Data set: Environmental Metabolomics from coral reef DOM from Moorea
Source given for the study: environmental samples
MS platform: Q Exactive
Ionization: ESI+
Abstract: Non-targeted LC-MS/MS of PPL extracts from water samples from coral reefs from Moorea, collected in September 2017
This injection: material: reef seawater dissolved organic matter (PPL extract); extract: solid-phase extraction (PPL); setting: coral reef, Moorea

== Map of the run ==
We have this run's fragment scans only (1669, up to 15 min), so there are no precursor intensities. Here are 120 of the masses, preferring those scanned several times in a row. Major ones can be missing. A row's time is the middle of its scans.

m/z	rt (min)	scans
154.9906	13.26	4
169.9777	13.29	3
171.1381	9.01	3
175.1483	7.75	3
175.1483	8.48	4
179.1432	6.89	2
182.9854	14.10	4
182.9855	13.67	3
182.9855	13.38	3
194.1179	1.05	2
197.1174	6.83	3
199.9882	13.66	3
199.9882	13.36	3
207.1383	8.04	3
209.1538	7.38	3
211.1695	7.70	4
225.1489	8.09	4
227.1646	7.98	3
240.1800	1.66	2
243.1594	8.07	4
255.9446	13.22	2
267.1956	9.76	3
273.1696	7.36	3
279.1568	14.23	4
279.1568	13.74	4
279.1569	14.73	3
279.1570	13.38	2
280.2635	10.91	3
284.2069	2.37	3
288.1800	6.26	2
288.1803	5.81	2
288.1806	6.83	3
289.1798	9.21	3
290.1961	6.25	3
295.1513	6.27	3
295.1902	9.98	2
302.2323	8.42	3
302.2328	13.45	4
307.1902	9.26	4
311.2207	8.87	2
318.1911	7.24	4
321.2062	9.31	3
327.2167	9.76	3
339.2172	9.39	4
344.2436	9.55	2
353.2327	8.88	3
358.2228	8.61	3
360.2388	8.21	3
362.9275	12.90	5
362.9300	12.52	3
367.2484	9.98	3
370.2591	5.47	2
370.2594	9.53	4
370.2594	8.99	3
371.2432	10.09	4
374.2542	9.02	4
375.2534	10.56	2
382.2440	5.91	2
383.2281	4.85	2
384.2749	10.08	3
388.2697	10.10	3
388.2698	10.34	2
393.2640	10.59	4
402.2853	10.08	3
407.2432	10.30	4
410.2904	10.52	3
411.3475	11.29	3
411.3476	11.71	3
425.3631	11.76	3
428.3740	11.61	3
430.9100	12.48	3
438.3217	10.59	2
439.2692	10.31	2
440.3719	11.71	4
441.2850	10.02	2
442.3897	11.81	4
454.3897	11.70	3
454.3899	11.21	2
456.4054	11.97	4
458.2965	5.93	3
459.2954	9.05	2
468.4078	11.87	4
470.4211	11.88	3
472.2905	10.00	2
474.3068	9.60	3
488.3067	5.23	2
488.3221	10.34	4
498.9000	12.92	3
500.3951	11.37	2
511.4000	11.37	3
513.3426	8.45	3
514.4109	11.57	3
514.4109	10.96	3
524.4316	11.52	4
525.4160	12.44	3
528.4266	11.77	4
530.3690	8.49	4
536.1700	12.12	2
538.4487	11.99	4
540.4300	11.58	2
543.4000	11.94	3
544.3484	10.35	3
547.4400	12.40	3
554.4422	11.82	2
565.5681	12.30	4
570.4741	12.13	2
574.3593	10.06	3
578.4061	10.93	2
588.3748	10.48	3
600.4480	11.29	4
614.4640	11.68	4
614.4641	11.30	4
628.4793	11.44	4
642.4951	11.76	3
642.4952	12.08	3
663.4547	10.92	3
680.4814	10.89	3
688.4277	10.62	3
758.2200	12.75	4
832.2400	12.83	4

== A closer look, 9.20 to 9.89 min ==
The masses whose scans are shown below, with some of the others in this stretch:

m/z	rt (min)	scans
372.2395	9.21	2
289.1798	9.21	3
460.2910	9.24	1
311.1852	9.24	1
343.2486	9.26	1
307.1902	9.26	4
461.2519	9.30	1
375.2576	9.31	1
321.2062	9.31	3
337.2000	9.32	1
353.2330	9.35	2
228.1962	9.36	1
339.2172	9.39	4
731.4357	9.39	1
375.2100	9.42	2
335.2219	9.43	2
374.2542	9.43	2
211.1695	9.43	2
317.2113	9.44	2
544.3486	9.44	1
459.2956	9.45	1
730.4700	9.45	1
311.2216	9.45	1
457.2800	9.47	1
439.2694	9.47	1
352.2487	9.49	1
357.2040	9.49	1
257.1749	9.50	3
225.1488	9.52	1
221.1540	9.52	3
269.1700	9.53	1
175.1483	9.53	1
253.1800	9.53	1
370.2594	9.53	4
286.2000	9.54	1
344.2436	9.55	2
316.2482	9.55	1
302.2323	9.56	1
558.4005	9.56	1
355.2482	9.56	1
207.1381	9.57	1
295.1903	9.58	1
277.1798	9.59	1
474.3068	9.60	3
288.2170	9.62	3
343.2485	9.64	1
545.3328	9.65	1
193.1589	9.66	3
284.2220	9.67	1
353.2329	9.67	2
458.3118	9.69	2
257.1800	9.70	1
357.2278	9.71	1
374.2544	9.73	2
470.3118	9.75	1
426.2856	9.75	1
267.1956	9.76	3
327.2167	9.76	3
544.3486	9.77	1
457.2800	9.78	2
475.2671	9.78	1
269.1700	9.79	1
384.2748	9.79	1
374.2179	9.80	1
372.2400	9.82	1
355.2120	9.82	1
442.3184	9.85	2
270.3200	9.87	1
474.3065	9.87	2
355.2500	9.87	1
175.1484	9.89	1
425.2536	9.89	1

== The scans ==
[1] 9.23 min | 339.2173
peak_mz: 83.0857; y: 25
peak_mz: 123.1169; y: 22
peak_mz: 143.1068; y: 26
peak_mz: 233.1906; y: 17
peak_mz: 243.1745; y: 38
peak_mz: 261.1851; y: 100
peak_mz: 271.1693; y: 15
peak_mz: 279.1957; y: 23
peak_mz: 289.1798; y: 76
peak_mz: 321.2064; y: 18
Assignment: The ion is C19H31O5+. (p = 1.00)

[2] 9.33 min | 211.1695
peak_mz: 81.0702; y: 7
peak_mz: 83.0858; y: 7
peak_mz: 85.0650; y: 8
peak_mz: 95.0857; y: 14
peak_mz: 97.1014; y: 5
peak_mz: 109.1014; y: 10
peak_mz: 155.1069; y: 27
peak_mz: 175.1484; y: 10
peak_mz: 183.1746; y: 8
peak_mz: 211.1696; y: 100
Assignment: Peaks explained: 155.1069 C9H15O2+, 95.0857 C7H11+. C13H23O2+; most likely C13H22O2 as [M+H]+. No structure assigned. (p = 0.88)

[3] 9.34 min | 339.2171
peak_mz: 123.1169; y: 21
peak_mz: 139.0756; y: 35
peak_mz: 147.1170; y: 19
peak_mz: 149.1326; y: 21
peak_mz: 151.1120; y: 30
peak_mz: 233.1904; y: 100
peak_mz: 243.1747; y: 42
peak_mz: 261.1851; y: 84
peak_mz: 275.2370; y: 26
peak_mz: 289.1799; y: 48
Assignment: Fragments: 261.1851 C17H25O2+, 233.1904 C16H25O+. The ion is C19H31O5+. (p = 1.00)

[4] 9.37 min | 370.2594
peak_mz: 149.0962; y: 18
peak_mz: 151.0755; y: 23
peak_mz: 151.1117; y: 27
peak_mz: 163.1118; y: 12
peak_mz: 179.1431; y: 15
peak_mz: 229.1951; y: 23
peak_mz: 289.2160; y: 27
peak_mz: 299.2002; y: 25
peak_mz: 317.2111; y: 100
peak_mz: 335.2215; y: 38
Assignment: Fragment formulas: 335.2215 C20H31O4+, 317.2111 C20H29O3+. The ion is C20H36NO5+. (p = 0.97)

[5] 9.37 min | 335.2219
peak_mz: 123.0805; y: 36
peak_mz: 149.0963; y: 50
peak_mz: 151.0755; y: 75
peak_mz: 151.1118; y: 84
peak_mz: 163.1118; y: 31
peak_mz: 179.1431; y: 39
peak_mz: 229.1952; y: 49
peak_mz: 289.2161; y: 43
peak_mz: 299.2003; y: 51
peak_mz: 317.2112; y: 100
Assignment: Peaks explained: 317.2112 C20H29O3+, 299.2003 C20H27O2+, 151.0755 C9H11O2+. The ion is C20H31O4+. (p = 1.00)

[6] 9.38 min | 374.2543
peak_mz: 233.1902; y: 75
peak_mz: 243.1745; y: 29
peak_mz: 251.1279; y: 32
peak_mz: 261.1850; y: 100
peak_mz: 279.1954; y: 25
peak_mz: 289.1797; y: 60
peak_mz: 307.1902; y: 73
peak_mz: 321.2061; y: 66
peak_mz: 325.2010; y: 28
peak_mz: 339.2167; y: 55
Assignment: Assigned product ions: 307.1902 C18H27O4+, 261.1850 C17H25O2+, 233.1902 C16H25O+. The ion is C19H36NO6+. (p = 1.00)

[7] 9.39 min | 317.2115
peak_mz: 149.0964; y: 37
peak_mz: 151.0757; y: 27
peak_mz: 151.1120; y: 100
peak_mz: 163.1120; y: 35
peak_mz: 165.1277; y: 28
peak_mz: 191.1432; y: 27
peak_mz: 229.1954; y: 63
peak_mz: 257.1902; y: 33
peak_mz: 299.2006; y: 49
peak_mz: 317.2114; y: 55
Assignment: Fragments: 299.2006 C20H27O2+, 229.1954 C17H25+, 149.0964 C10H13O+. The ion is C20H29O3+. (p = 1.00)

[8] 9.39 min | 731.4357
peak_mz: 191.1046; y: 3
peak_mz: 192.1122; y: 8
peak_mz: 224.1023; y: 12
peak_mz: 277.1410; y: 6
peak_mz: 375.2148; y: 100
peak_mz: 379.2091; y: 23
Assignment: Formula candidates: C39H64NaO11+, score 0.44.

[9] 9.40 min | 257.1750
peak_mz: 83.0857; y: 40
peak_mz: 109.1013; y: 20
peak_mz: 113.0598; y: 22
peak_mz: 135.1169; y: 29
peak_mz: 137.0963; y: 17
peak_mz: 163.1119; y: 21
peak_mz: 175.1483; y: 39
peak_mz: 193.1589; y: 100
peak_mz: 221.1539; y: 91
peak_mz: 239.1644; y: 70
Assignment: Fragment formulas: 239.1644 C14H23O3+, 221.1539 C14H21O2+, 193.1589 C13H21O+, 83.0857 C6H11+. The ion is C14H25O4+. (p = 1.00)

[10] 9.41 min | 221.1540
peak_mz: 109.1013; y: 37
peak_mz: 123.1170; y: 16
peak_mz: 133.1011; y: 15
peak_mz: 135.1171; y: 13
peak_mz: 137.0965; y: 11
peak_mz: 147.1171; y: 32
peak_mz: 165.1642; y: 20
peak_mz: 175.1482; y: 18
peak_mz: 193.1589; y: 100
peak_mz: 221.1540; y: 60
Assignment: Assigned product ions: 193.1589 C13H21O+, 109.1013 C8H13+. The ion is C14H21O2+. (p = 1.00)

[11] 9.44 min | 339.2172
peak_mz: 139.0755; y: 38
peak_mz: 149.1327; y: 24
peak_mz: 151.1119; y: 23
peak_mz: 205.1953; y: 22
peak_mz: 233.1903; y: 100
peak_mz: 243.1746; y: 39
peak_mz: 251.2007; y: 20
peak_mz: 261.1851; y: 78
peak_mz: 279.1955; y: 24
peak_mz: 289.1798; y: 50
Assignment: Peaks explained: 289.1798 C18H25O3+, 261.1851 C17H25O2+, 243.1746 C17H23O+, 233.1903 C16H25O+, 149.1327 C11H17+, 139.0755 C8H11O2+. The ion is C19H31O5+. (p = 1.00)

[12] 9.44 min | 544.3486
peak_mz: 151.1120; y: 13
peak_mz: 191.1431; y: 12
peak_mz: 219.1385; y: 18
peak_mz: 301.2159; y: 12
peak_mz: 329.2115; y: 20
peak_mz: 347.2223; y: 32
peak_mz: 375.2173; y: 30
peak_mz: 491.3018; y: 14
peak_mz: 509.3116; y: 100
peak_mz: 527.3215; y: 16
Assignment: Mass differences fit NH3 to 527.3215, H2O + NH3 to 509.3116. Assigned product ions: 527.3215 C28H47O9+, 509.3116 C28H45O8+, 491.3018 C28H43O7+, 219.1385 C14H19O2+. C28H50NO9+; most likely C28H46O9 as [M+NH4]+. No structure assigned. (p = 0.85)

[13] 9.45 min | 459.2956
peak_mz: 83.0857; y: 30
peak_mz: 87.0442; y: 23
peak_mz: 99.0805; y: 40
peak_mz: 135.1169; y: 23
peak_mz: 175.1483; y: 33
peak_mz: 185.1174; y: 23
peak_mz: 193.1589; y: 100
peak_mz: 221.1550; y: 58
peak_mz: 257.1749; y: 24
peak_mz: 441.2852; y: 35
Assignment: Mass differences fit H2O to 441.2852. Fragments: 441.2852 C24H41O7+, 193.1589 C13H21O+, 175.1483 C13H19+, 99.0805 C6H11O+. Best ion formula, uncertain: C24H43O8+. (p = 0.88)

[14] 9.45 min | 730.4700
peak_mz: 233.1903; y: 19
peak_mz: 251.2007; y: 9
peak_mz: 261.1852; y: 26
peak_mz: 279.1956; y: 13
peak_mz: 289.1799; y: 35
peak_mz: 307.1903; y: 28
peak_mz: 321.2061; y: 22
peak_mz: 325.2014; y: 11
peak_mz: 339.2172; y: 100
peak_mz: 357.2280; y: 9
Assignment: Formula candidates: C45H64NO7+, score 0.18.

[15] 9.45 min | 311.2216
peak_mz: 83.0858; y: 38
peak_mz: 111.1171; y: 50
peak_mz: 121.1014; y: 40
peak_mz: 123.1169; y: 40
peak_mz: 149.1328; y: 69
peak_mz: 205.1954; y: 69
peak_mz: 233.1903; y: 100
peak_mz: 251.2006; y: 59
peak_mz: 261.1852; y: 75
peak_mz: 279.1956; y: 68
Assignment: Assigned product ions: 261.1852 C17H25O2+, 233.1903 C16H25O+. The ion is C18H31O4+. (p = 1.00)

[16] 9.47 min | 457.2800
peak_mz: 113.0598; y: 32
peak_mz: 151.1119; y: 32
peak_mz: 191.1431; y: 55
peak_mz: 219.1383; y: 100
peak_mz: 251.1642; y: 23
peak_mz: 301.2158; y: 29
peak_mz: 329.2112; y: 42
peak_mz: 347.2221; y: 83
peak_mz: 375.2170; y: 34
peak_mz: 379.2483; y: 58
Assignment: Peaks explained: 347.2221 C21H31O4+, 219.1383 C14H19O2+. The ion is C24H41O8+. (p = 0.98)

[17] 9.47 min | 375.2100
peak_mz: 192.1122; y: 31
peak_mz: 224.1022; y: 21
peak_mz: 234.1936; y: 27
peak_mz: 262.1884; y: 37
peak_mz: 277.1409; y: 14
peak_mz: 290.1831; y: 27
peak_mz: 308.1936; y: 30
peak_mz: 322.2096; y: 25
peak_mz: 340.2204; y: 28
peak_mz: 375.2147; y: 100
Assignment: No confident match or formula.

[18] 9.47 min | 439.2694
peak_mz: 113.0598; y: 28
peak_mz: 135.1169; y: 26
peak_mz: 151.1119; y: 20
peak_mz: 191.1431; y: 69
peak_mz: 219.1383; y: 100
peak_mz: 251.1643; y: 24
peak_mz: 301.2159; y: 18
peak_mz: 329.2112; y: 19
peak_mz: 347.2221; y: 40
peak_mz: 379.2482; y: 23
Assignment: Assigned product ions: 347.2221 C21H31O4+, 219.1383 C14H19O2+, 191.1431 C13H19O+, 113.0598 C6H9O2+. The ion is C24H39O7+. (p = 0.99)

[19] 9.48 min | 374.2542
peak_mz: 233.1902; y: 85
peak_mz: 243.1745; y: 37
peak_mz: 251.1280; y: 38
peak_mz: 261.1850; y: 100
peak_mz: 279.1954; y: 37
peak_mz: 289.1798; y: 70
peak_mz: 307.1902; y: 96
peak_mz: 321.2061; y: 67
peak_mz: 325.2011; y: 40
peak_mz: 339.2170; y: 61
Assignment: Assigned product ions: 339.2170 C19H31O5+, 321.2061 C19H29O4+, 307.1902 C18H27O4+, 289.1798 C18H25O3+, 261.1850 C17H25O2+, 233.1902 C16H25O+. The ion is C19H36NO6+. (p = 1.00)

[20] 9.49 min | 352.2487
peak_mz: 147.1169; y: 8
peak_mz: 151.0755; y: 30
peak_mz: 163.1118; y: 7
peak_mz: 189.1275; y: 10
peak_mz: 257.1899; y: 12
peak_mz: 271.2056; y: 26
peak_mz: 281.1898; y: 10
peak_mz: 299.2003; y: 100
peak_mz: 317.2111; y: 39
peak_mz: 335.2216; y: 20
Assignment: Peaks explained: 317.2111 C20H29O3+, 299.2003 C20H27O2+, 271.2056 C19H27O+, 151.0755 C9H11O2+. C20H34NO4+; most likely C20H30O4 as [M+NH4]+. No structure assigned. (p = 0.99)

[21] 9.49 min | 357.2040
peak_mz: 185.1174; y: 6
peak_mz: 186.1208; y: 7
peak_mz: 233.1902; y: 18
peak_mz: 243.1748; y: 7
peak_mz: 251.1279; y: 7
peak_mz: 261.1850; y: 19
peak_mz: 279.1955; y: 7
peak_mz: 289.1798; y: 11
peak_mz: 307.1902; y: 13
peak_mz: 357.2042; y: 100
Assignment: Appears at about the same time as scan 20, and the two masses fit one molecule, C20H30O4, as [M+NH4]+ there and [M+Na]+ here. That would make the ion C20H30NaO4+.

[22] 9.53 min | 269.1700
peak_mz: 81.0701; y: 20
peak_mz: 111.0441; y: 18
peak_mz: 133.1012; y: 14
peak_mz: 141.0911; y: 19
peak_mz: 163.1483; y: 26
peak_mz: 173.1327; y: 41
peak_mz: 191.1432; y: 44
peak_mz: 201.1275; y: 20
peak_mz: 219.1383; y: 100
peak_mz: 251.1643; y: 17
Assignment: By mass alone: 163.1483 C12H19+, 133.1012 C10H13+, 81.0701 C6H9+.

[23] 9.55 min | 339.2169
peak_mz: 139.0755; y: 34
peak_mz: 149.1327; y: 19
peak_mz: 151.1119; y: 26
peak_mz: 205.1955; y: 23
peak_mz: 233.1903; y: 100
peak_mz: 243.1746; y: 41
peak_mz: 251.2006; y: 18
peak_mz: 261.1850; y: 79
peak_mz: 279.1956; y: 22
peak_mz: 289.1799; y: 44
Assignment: Fragment formulas: 261.1850 C17H25O2+, 233.1903 C16H25O+. The ion is C19H31O5+. (p = 1.00)

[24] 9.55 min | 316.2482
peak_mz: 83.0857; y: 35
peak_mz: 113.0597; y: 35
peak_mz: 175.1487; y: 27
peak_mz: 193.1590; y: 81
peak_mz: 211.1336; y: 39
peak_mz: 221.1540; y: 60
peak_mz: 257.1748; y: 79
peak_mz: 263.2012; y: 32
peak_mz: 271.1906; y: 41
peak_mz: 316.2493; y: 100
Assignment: Mass differences fit C2H7N to 271.1906, C3H9N to 257.1748. Fragments: 271.1906 C15H27O4+, 257.1748 C14H25O4+, 221.1540 C14H21O2+, 83.0857 C6H11+. Best ion formula, uncertain: C17H34NO4+. (p = 0.81)

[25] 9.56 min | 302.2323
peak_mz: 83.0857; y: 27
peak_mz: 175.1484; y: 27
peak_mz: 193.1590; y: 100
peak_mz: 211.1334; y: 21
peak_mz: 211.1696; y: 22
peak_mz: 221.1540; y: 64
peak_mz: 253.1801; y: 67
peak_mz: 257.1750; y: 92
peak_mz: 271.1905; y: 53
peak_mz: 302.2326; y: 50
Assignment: Mass differences fit CH5N to 271.1905, C2H7N to 257.1750, C3H9NO2 to 211.1696. Best ion formula, uncertain: C16H32NO4+. This ion alone may not settle the call. (p = 0.69)

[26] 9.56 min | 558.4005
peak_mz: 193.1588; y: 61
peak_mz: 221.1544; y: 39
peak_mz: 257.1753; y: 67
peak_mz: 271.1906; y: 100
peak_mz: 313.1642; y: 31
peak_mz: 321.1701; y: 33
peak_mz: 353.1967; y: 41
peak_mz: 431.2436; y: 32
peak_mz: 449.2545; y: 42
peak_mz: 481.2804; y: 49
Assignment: Fragment formulas: 271.1906 C15H27O4+, 257.1753 C14H25O4+, 221.1544 C14H21O2+, 193.1588 C13H21O+. Best ion formula, uncertain: C30H56NO8+. (p = 0.84)

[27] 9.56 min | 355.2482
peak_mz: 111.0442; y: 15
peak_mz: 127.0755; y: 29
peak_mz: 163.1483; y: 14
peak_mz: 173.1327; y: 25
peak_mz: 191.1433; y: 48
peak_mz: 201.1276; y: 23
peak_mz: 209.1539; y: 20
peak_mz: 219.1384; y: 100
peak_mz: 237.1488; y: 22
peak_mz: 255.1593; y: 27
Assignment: Fragments: 255.1593 C14H23O4+, 191.1433 C13H19O+, 173.1327 C13H17+, 127.0755 C7H11O2+. C20H35O5+; most likely C20H34O5 as [M+H]+. No structure assigned. (p = 0.83)

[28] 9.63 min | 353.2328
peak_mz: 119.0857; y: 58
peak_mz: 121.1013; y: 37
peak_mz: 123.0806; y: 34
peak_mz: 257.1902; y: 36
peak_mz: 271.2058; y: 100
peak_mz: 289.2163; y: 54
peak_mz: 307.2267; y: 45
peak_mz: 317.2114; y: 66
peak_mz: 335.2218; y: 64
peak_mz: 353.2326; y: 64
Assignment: The ion is C20H33O5+. (p = 1.00)

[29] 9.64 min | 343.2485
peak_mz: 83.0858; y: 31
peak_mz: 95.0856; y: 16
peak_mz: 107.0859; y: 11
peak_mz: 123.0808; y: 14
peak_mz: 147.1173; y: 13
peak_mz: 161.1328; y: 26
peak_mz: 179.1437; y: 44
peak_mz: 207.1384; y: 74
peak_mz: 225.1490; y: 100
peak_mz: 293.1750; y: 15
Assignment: Fragment formulas: 225.1490 C13H21O3+, 179.1437 C12H19O+. Best ion formula, uncertain: C19H35O5+. (p = 0.64)

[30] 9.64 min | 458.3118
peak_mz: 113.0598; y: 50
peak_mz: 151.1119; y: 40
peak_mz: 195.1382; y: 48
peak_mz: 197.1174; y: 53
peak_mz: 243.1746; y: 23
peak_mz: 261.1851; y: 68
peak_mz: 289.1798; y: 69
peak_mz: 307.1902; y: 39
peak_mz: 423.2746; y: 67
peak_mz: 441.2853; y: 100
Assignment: Mass differences fit NH3 to 441.2853, H2O + NH3 to 423.2746. Assigned ions: 441.2853 C24H41O7+, 423.2746 C24H39O6+. Best ion formula, uncertain: C24H44NO7+. (p = 0.53)

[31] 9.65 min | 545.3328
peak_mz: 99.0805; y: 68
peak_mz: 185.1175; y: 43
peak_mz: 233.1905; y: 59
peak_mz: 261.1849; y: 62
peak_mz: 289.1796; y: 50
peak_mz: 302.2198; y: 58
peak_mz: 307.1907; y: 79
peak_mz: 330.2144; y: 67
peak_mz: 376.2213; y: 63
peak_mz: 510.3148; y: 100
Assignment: By mass alone: 99.0805 C6H11O+.

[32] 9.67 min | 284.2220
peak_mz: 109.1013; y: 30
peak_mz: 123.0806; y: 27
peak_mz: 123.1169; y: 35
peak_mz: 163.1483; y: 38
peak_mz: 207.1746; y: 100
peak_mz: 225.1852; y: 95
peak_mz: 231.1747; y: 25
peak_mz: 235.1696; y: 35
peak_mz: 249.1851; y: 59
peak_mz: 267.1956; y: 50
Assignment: Assigned ions: 225.1852 C14H25O2+, 207.1746 C14H23O+. The ion is C16H30NO3+. (p = 1.00)

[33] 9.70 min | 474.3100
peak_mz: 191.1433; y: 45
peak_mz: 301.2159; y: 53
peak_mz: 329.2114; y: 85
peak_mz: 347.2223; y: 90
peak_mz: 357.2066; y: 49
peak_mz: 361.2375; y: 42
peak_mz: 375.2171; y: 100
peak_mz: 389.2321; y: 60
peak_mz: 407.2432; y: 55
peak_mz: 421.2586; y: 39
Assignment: Unassigned.

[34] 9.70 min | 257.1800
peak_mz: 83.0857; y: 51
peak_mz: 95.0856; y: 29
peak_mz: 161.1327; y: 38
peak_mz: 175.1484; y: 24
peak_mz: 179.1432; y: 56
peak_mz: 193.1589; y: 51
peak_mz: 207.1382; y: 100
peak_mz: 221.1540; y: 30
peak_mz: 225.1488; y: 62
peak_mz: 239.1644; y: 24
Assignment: By mass alone: 83.0857 C6H11+.

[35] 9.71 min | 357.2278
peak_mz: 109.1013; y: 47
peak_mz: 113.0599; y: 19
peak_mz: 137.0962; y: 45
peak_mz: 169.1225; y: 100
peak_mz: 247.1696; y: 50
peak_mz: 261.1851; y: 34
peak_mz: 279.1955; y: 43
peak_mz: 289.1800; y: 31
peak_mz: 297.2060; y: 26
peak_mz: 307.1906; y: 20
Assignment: Mass differences fit C2H4O2 to 297.2060. C19H33O6+; most likely C19H32O6 as [M+H]+. No structure assigned. (p = 0.86)

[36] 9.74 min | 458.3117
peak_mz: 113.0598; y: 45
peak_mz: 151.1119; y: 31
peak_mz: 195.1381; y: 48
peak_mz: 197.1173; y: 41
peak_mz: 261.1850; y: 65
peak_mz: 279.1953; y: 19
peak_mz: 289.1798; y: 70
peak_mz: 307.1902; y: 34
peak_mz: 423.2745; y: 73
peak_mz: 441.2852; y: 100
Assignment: Mass differences fit NH3 to 441.2852, H2O + NH3 to 423.2745. Peaks explained: 441.2852 C24H41O7+, 423.2745 C24H39O6+, 195.1381 C12H19O2+, 113.0598 C6H9O2+. Best ion formula, uncertain: C24H44NO7+. (p = 0.53)

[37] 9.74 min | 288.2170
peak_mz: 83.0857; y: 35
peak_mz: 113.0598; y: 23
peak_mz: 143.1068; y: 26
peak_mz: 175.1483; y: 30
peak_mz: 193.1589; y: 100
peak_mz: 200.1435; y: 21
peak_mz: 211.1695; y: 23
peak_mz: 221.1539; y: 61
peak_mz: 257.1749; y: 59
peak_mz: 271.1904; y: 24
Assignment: Assigned ions: 257.1749 C14H25O4+, 221.1539 C14H21O2+, 193.1589 C13H21O+, 175.1483 C13H19+, 143.1068 C8H15O2+, 83.0857 C6H11+. The ion is C15H30NO4+. (p = 1.00)

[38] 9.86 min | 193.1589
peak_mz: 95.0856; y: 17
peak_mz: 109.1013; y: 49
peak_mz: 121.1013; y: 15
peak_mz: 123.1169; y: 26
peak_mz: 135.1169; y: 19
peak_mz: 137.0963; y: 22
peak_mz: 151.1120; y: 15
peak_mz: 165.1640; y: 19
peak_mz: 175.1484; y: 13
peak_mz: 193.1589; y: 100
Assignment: Peaks explained: 165.1640 C12H21+, 137.0963 C9H13O+, 109.1013 C8H13+. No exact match. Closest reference: 3-(2-methylpropyl)-3a,4,5,6-tetrahydro-2-benzofuran-1(3h)-one, CC(C)CC1OC(=O)C2=CCCCC21 ([M+H-H2O]+ 177.1274), shifted by +16.0313 (+CH4). That gives C13H21O+. The scaffold is a hypothesis.

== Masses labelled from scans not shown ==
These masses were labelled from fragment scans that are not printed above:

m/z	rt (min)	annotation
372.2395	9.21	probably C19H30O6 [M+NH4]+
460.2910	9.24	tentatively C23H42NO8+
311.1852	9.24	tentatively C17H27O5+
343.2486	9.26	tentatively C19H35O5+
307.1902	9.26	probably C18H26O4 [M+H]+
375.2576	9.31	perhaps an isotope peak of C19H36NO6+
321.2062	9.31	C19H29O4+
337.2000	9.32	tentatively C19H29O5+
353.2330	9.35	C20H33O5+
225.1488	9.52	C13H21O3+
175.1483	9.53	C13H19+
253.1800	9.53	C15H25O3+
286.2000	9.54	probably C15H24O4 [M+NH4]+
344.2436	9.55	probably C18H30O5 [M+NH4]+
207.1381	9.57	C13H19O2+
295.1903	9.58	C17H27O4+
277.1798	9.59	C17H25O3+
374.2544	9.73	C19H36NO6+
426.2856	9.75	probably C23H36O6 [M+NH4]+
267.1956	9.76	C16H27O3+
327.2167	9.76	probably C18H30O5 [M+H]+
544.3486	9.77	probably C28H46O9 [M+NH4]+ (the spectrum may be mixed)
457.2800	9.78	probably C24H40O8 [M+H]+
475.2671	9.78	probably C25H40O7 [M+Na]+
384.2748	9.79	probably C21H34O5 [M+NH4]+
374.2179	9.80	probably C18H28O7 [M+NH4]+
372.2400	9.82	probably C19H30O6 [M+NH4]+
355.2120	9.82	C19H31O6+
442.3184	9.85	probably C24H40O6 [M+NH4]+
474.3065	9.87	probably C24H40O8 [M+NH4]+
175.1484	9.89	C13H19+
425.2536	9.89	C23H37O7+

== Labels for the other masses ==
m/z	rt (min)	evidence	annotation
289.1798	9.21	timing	probably [M+H-H2O]+ of the molecule that gives 307.1902 (C18H26O4)
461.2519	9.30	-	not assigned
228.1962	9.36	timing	probably [M+NH4]+ of the molecule that gives 211.1695 (C13H22O2)
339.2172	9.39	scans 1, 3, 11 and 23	C19H31O5+
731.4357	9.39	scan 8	not assigned
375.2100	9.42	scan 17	not assigned
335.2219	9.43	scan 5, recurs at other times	C20H31O4+ (perhaps background, or a peak's tail)
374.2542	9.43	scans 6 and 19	C19H36NO6+
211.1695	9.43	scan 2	probably C13H22O2 [M+H]+
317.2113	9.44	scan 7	C20H29O3+
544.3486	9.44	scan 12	probably C28H46O9 [M+NH4]+
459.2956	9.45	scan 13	tentatively C24H43O8+
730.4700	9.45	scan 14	not assigned
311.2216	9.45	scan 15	C18H31O4+
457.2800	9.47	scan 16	C24H41O8+
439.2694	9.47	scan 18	C24H39O7+
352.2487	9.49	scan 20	probably C20H30O4 [M+NH4]+
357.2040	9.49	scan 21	tentatively C20H30NaO4+
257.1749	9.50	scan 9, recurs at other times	C14H25O4+ (perhaps background, or a peak's tail)
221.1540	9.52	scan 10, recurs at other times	C14H21O2+ (perhaps background, or a peak's tail)
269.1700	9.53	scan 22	not assigned
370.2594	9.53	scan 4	C20H36NO5+
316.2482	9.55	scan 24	tentatively C17H34NO4+
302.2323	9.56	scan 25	tentatively C16H32NO4+
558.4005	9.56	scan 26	tentatively C30H56NO8+
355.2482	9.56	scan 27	probably C20H34O5 [M+H]+
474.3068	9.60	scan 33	not assigned
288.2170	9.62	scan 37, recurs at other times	C15H30NO4+ (perhaps background, or a peak's tail)
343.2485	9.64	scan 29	tentatively C19H35O5+
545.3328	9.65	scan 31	not assigned
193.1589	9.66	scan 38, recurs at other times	C13H21O+ (perhaps background, or a peak's tail)
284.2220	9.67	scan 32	C16H30NO3+
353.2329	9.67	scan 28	C20H33O5+
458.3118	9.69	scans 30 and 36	tentatively C24H44NO7+
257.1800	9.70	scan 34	not assigned
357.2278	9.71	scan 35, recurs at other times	probably C19H32O6 [M+H]+ (perhaps background, or a peak's tail)
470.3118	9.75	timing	probably [M+NH4]+ of the molecule that gives 475.2671 (C25H40O7)
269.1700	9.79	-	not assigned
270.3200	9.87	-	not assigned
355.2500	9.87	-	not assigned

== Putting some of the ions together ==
- At 9.26 min, 2 masses probably come from one molecule, C18H26O4: 307.1902 [M+H]+ and 289.1798 [M+H-H2O]+.
- At 9.43 min, 2 masses probably come from one molecule, C13H22O2: 211.1695 [M+H]+ and 228.1962 [M+NH4]+.
- At 9.78 min, 2 masses probably come from one molecule, C25H40O7: 475.2671 [M+Na]+ and 470.3118 [M+NH4]+.